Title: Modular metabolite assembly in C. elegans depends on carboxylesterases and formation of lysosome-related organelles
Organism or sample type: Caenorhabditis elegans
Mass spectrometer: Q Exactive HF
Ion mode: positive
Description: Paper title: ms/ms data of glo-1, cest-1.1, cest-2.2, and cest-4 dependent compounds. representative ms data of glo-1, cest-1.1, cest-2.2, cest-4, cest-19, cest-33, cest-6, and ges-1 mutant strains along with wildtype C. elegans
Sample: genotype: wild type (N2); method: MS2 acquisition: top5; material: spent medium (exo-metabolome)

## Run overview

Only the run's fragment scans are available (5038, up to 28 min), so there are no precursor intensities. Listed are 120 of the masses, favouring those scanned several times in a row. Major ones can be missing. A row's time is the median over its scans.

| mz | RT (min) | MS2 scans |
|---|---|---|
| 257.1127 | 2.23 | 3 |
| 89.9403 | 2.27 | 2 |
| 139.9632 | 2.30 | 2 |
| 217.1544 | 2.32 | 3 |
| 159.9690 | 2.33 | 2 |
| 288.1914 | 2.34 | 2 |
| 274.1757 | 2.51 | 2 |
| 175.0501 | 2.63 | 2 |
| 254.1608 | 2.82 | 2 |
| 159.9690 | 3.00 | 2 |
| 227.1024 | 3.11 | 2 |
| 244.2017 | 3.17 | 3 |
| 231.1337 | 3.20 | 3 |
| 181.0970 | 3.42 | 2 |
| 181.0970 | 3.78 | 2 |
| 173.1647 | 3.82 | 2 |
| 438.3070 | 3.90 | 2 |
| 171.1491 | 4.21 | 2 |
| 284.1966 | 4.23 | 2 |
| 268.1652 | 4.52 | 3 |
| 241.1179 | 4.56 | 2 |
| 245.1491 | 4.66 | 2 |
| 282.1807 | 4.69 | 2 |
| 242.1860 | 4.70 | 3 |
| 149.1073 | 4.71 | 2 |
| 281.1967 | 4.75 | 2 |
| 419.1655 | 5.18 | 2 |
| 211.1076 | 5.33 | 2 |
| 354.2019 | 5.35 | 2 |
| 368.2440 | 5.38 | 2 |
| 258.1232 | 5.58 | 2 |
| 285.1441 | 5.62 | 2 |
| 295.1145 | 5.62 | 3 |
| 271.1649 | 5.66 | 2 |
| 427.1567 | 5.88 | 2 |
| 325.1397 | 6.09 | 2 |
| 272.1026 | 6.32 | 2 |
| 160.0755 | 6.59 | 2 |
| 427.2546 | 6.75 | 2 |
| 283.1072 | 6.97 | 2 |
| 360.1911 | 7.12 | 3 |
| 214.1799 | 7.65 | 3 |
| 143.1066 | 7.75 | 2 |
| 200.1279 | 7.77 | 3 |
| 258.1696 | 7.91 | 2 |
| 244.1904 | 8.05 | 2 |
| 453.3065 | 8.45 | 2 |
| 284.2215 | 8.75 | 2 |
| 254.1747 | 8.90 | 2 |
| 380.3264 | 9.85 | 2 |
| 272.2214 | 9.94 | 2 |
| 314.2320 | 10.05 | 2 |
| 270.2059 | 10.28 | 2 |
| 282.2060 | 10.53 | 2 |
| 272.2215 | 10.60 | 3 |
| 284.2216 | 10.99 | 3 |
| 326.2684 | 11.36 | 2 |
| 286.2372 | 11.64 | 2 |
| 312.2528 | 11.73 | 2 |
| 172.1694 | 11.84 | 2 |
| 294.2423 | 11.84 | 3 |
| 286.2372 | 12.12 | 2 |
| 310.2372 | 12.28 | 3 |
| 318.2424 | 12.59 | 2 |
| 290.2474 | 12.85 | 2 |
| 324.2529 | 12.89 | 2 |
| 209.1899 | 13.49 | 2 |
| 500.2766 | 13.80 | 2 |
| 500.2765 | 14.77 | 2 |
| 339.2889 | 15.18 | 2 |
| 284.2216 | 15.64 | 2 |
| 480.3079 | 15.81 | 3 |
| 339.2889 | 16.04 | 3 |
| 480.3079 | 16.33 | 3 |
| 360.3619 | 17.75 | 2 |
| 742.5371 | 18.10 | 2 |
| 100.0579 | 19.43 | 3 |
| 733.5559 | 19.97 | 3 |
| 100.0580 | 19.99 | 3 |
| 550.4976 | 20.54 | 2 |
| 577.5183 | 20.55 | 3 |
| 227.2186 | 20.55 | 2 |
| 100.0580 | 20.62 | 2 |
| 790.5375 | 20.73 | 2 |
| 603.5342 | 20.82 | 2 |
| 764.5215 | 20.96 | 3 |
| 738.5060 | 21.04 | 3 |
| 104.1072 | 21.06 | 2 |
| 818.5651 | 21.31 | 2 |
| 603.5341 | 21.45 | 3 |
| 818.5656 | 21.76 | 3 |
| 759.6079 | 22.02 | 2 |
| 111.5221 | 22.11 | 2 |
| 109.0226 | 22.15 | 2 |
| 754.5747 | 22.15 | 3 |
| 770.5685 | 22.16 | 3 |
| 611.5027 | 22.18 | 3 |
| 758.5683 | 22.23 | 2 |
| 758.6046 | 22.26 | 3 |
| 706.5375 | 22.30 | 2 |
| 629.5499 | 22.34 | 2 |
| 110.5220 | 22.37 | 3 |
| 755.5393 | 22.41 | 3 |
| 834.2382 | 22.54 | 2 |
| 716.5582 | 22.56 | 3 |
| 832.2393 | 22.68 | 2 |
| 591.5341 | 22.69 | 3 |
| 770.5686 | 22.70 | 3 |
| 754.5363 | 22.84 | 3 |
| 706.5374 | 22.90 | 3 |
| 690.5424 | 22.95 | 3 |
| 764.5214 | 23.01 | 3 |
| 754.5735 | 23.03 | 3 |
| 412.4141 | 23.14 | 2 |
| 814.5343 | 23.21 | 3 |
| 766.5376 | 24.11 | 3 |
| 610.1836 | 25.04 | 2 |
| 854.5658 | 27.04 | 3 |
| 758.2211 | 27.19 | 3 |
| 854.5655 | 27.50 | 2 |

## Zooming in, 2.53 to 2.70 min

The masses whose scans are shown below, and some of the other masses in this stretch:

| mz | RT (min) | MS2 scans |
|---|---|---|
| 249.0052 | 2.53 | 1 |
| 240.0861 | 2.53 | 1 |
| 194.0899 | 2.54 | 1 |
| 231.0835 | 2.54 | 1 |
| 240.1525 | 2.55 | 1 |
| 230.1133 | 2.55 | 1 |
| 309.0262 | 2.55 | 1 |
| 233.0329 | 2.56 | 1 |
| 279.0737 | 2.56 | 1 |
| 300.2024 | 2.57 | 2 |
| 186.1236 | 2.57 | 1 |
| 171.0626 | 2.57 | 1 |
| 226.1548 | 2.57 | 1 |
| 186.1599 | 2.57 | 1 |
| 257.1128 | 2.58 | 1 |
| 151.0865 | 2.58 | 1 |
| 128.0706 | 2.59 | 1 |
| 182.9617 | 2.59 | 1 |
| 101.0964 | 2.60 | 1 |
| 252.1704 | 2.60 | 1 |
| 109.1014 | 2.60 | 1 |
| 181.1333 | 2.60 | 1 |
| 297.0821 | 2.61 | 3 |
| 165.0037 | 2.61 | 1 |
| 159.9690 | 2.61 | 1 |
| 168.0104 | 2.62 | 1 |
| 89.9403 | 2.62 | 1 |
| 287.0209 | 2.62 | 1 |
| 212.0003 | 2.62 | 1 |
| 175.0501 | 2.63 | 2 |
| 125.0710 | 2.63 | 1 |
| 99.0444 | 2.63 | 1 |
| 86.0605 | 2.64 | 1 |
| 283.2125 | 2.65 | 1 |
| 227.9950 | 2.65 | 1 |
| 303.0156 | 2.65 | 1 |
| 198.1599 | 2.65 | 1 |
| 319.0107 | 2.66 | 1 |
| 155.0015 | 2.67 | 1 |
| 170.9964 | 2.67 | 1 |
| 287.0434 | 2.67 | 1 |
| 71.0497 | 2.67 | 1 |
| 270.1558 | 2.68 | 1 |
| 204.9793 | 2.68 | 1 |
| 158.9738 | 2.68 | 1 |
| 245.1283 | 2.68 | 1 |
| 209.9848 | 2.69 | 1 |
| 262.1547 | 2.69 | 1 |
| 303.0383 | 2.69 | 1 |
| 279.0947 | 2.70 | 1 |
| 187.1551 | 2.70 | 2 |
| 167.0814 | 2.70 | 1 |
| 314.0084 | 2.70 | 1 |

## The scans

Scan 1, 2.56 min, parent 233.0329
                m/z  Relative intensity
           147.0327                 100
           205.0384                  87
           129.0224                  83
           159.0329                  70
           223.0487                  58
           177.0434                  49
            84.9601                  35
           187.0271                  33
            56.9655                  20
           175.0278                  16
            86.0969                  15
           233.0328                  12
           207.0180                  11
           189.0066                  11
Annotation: Reads as calcium adduct ion (CaC7H13O6+).

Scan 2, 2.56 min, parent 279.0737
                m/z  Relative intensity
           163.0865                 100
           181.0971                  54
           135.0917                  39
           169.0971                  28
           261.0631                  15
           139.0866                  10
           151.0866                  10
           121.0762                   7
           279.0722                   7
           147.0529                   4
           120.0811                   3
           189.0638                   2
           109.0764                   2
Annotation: Tentative composition C9H16N2O6P+.
Assigned peaks:
  279.0722 = C9H16N2O6P+ (precursor)
  181.0971 = C9H13N2O2+ (loss of H3PO4)
  169.0971 = C8H13N2O2+
  151.0866 = C8H11N2O+
  139.0866 = C7H11N2O+
  135.0917 = C8H11N2+
  121.0762 = C7H9N2+

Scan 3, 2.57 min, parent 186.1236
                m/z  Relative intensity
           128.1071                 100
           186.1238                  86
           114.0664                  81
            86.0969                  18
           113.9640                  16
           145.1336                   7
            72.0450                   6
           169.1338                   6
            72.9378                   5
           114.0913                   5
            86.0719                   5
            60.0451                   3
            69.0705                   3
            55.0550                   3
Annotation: C8H16N3O2+; most likely C8H15N3O2 as [M+H]+. No structure assigned.
Assigned peaks:
  186.1238 = C8H16N3O2+ (precursor)
  128.1071 = C7H14NO+ (loss of CH2N2O)
  114.0913 = C6H12NO+ (loss of C2H4N2O)
  114.0664 = C4H8N3O+ (loss of C4H8O)
  86.0969 = C5H12N+
  86.0719 = C3H8N3+
  72.0450 = C3H6NO+

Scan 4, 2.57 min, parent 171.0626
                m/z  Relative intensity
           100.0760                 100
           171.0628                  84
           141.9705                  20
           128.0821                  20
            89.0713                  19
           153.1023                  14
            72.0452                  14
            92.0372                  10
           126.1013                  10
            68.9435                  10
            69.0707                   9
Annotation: Tentative composition C6H12NaO4+. This spectrum alone may not be enough to confirm it.

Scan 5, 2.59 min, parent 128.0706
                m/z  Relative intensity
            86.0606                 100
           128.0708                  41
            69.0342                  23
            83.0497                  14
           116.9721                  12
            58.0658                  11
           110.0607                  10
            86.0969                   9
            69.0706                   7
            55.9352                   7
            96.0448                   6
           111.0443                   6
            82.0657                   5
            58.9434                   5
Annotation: C6H10NO2+; most likely C6H9NO2 as [M+H]+. No structure assigned.
Assigned peaks:
  128.0708 = C6H10NO2+ (precursor)
  111.0443 = C6H7O2+ (loss of NH3)
  110.0607 = C6H8NO+ (loss of H2O)
  96.0448 = C5H6NO+ (loss of CH4O)
  86.0606 = C4H8NO+ (loss of C2H2O)
  83.0497 = C5H7O+ (loss of CH3NO)
  82.0657 = C5H8N+ (loss of CH2O2)
  69.0706 = C5H9+ (loss of CHNO2)
  69.0342 = C4H5O+ (loss of C2H5NO)
  58.0658 = C3H8N+ (loss of C3H2O2)

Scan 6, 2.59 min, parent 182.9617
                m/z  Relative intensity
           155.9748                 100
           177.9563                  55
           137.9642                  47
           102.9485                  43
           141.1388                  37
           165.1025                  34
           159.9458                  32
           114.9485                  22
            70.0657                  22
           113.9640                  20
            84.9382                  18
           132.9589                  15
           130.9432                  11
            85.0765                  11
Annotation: Reads as inorganic or metal-containing ion.

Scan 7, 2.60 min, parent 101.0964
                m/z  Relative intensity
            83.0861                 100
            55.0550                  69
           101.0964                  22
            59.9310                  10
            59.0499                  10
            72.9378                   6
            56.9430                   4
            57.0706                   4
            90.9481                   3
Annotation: C6H13O+; most likely C6H12O as [M+H]+. No structure assigned.
Assigned peaks:
  101.0964 = C6H13O+ (precursor)
  83.0861 = C6H11+ (loss of H2O)
  59.0499 = C3H7O+ (loss of C3H6)
  55.0550 = C4H7+ (loss of C2H6O)

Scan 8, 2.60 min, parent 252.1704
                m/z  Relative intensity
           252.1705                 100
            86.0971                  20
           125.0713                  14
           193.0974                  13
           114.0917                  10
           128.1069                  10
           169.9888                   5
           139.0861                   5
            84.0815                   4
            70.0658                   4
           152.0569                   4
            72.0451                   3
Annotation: Tentative composition C13H22N3O2+.
Assigned peaks:
  252.1705 = C13H22N3O2+ (precursor)
  193.0974 = C10H13N2O2+ (loss of C3H9N)
  139.0861 = C7H11N2O+
  128.1069 = C7H14NO+
  125.0713 = C6H9N2O+
  114.0917 = C6H12NO+
  86.0971 = C5H12N+
  84.0815 = C5H10N+
  72.0451 = C3H6NO+
  70.0658 = C4H8N+

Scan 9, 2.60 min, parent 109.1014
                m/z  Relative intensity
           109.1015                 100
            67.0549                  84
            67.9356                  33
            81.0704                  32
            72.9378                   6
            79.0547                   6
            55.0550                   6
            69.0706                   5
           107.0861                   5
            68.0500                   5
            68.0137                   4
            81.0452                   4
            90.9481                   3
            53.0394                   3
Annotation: Composition C8H13+; not identified further.
Assigned peaks:
  109.1015 = C8H13+ (precursor)
  81.0704 = C6H9+ (loss of C2H4)
  79.0547 = C6H7+ (loss of C2H6)
  69.0706 = C5H9+ (loss of C3H4)
  67.0549 = C5H7+ (loss of C3H6)
  55.0550 = C4H7+ (loss of C4H6)

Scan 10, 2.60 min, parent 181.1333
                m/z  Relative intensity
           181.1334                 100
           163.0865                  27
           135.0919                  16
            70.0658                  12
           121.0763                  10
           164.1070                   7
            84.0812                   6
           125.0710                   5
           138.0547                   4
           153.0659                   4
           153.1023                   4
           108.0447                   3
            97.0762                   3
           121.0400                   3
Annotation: C10H17N2O+; most likely C10H16N2O as [M+H]+. No structure assigned.
Assigned peaks:
  181.1334 = C10H17N2O+ (precursor)
  164.1070 = C10H14NO+ (loss of NH3)
  153.1023 = C8H13N2O+ (loss of C2H4)
  135.0919 = C8H11N2+ (loss of C2H6O)
  125.0710 = C6H9N2O+ (loss of C4H8)
  121.0763 = C7H9N2+ (loss of C3H8O)
  108.0447 = C6H6NO+ (loss of C4H11N)
  97.0762 = C5H9N2+ (loss of C5H8O)
  84.0812 = C5H10N+ (loss of C5H7NO)
  70.0658 = C4H8N+

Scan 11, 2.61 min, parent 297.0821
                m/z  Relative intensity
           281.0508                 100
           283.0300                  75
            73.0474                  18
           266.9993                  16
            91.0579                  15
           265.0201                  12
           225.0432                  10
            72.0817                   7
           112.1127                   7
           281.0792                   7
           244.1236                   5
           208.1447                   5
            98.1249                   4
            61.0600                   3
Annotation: Reads as iron adduct ion (FeC10H25O4S+).

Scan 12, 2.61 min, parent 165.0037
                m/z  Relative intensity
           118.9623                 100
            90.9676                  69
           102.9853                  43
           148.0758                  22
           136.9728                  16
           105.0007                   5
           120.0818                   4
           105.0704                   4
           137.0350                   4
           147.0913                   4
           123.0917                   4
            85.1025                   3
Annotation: C5H9O2S2+; most likely C5H8O2S2 as [M+H]+. No structure assigned.
Assigned peaks:
  136.9728 = C3H5O2S2+ (loss of C2H4)
  118.9623 = C3H3OS2+ (loss of C2H6O)
  105.0007 = C3H5O2S+ (loss of C2H4S)
  102.9853 = C3H3O2S+ (loss of C2H6S)
  90.9676 = C2H3S2+ (loss of C3H6O2)

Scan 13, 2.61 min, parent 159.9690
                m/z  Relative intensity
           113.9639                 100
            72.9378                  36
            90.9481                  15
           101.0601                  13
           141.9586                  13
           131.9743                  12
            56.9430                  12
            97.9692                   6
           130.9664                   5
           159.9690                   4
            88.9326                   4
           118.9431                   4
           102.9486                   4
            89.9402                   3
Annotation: Reads as inorganic or metal-containing ion.

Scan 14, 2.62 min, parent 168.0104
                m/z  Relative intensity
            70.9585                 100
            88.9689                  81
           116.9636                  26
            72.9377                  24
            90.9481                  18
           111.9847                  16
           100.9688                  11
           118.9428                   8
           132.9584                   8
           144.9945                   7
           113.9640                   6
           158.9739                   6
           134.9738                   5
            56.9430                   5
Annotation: Reads as inorganic or metal-containing ion.

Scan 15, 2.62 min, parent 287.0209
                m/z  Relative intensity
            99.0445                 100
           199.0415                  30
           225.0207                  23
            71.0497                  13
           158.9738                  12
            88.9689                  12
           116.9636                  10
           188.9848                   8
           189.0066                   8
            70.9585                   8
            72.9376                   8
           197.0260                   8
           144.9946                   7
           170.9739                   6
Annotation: Reads as iron adduct ion (FeC10H15O6+).

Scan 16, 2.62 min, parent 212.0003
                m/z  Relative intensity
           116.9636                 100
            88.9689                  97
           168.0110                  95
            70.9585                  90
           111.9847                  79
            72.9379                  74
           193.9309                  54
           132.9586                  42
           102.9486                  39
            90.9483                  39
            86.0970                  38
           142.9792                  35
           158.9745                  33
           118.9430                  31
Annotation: Reads as inorganic or metal-containing ion.

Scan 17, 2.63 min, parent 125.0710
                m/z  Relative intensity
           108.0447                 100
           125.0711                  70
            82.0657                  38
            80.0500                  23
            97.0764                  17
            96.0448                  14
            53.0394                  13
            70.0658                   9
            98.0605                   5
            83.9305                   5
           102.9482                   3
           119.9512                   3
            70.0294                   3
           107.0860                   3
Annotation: Composition C6H9N2O+; not identified further.
Assigned peaks:
  125.0711 = C6H9N2O+ (precursor)
  108.0447 = C6H6NO+ (loss of NH3)
  98.0605 = C5H8NO+ (loss of HCN)
  97.0764 = C5H9N2+ (loss of CO)
  96.0448 = C5H6NO+ (loss of CH3N)
  82.0657 = C5H8N+ (loss of HNCO)
  80.0500 = C5H6N+ (loss of CH3NO)
  70.0658 = C4H8N+ (loss of C2HNO)
  53.0394 = C4H5+ (loss of C2H4N2O)

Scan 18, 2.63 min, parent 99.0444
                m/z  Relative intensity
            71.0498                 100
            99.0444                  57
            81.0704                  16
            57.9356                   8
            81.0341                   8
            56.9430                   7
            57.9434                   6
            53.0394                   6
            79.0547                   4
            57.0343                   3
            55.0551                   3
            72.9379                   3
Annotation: Composition C5H7O2+; not identified further.
Assigned peaks:
  99.0444 = C5H7O2+ (precursor)
  81.0341 = C5H5O+ (loss of H2O)
  71.0498 = C4H7O+ (loss of CO)
  53.0394 = C4H5+ (loss of CH2O2)

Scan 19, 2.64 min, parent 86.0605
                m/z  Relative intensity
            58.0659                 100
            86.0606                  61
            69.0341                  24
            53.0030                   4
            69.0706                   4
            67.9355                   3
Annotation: C4H8NO+; most likely C4H7NO as [M+H]+. No structure assigned.
Chance of each structure for C4H7NO [M+H]+:
  Methacrylamide, C=C(C)C(N)=O (0.24)
  3-aminobut-3-en-2-one, C=C(N)C(C)=O (0.03)
  something else (0.73)
Assigned peaks:
  86.0606 = C4H8NO+ (precursor)
  69.0341 = C4H5O+ (loss of NH3)
  58.0659 = C3H8N+ (loss of CO)

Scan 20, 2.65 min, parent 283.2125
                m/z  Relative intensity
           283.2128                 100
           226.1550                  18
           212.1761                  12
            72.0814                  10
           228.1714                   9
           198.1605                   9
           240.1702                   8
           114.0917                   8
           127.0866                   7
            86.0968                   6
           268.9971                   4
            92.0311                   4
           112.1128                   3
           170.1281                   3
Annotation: Tentative formulas, best first: C14H27N4O2+ 0.63. The first would be C14H26N4O2 as [M+H]+. If C14H27N4O2+: fragment formulas: 228.1714 C11H22N3O2+, 226.1550 C11H20N3O2+, 212.1761 C11H22N3O+, 198.1605 C10H20N3O+, 127.0866 C6H11N2O+, 114.0917 C6H12NO+, 112.1128 C7H14N+, 86.0968 C5H12N+, 72.0814 C4H10N+.

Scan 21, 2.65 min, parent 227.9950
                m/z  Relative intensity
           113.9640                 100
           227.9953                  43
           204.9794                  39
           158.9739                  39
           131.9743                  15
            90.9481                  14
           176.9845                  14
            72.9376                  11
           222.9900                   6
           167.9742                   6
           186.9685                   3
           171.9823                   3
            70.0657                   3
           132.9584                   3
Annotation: Reads as inorganic or metal-containing ion.

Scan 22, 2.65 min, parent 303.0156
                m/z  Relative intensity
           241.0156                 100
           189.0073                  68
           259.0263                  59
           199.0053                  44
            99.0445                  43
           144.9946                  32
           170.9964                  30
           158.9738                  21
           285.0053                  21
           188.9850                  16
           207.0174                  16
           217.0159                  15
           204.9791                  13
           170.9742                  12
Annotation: Reads as iron adduct ion (FeC11H14NO4Na+).

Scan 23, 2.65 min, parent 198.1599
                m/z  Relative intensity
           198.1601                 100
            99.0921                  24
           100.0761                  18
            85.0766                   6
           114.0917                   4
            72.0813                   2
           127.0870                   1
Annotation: Tentative composition C10H20N3O+.
Assigned peaks:
  198.1601 = C10H20N3O+ (precursor)
  127.0870 = C6H11N2O+ (loss of C4H9N)
  114.0917 = C6H12NO+ (loss of C4H8N2)
  100.0761 = C5H10NO+ (loss of C5H10N2)
  99.0921 = C5H11N2+ (loss of C5H9NO)
  85.0766 = C4H9N2+
  72.0813 = C4H10N+

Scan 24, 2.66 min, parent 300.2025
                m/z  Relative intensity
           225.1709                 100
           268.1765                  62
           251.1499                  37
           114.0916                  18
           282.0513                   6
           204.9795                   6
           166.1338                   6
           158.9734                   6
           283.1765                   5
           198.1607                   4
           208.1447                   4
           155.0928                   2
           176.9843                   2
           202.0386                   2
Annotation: Neutral losses: CH4O to 268.1765, C2H5NO2 to 225.1709.

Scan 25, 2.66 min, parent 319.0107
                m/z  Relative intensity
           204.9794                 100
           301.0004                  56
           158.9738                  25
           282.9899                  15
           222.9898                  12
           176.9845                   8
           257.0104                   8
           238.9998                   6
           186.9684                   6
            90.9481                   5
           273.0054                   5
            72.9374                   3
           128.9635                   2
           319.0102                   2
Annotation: Reads as iron adduct ion (FeC10H15O8+).

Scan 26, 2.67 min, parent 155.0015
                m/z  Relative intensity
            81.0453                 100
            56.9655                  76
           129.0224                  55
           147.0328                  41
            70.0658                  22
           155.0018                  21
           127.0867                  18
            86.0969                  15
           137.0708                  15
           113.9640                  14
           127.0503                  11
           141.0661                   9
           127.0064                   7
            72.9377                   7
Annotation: Unassigned.

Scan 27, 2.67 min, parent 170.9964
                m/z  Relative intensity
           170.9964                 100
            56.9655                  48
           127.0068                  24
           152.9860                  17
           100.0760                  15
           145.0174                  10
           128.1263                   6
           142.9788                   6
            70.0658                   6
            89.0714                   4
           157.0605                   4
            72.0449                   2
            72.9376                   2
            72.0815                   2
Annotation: Reads as calcium adduct ion (CaC5H7O4+).

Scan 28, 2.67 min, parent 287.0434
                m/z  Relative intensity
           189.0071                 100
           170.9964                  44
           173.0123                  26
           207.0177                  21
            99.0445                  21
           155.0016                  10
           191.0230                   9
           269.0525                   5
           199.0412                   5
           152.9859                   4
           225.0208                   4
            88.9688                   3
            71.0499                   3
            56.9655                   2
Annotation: Neutral losses: C5H8O4 to 155.0016. By mass alone: 99.0445 C5H7O2+.

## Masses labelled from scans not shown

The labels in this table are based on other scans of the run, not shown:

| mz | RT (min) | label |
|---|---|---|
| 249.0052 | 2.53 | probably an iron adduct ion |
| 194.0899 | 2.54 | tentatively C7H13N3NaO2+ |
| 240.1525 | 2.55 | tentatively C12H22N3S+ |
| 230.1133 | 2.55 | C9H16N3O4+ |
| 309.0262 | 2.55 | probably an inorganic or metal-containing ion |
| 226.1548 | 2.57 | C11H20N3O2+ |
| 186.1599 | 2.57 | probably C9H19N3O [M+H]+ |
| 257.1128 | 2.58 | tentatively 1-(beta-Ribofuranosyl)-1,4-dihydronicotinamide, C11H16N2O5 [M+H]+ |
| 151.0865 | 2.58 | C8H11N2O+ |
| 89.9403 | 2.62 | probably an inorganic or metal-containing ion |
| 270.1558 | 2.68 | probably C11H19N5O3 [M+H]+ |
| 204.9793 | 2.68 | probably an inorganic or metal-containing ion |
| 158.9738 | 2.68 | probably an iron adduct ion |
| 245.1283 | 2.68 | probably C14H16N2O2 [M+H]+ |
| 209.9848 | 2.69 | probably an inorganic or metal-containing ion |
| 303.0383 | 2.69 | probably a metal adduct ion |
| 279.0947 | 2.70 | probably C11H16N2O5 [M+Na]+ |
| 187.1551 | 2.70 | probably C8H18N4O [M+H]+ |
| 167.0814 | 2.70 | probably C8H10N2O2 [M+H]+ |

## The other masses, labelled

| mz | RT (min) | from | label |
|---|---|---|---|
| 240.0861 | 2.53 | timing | probably [M+H-NH3]+ of the molecule that gives 257.1128 (C11H16N2O5) |
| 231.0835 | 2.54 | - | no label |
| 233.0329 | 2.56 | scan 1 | probably a calcium adduct ion |
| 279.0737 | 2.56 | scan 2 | tentatively C9H16N2O6P+ |
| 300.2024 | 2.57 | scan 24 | no label |
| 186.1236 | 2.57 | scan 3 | probably C8H15N3O2 [M+H]+ |
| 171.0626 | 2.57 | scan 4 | tentatively C6H12NaO4+ |
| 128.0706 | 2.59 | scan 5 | probably C6H9NO2 [M+H]+ |
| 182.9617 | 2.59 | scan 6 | probably an inorganic or metal-containing ion |
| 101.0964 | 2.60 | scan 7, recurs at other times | probably C6H12O [M+H]+ (perhaps background, or a peak's tail) |
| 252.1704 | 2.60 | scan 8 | tentatively C13H22N3O2+ |
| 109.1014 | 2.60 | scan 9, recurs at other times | C8H13+ (perhaps background, or a peak's tail) |
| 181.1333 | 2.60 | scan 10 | probably C10H16N2O [M+H]+ |
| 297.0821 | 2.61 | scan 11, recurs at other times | probably an iron adduct ion (perhaps background, or a peak's tail) |
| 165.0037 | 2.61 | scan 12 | probably C5H8O2S2 [M+H]+ |
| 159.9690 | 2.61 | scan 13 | probably an inorganic or metal-containing ion |
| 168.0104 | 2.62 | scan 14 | probably an inorganic or metal-containing ion |
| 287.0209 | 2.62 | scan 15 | probably an iron adduct ion |
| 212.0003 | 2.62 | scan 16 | probably an inorganic or metal-containing ion |
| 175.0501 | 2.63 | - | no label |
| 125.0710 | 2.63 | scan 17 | C6H9N2O+ |
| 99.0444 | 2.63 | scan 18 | C5H7O2+ |
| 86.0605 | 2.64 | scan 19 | probably C4H7NO [M+H]+ |
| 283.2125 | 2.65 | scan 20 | no label |
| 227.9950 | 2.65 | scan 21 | probably an inorganic or metal-containing ion |
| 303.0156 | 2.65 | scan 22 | probably an iron adduct ion |
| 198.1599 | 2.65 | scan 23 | tentatively C10H20N3O+ |
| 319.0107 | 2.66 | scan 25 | probably an iron adduct ion |
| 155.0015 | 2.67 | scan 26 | no label |
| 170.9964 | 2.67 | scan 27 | probably a calcium adduct ion |
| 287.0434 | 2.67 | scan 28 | no label |
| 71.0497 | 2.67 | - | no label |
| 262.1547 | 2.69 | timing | probably [M+NH4]+ of the molecule that gives 245.1283 (C14H16N2O2) |
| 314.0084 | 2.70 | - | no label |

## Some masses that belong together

- At 2.58 min, 2 masses probably come from one molecule, tentatively 1-(beta-Ribofuranosyl)-1,4-dihydronicotinamide (C11H16N2O5): 257.1128 [M+H]+ and 240.0861 [M+H-NH3]+.
- At 2.68 min, 2 masses probably come from one molecule, C14H16N2O2: 245.1283 [M+H]+ and 262.1547 [M+NH4]+.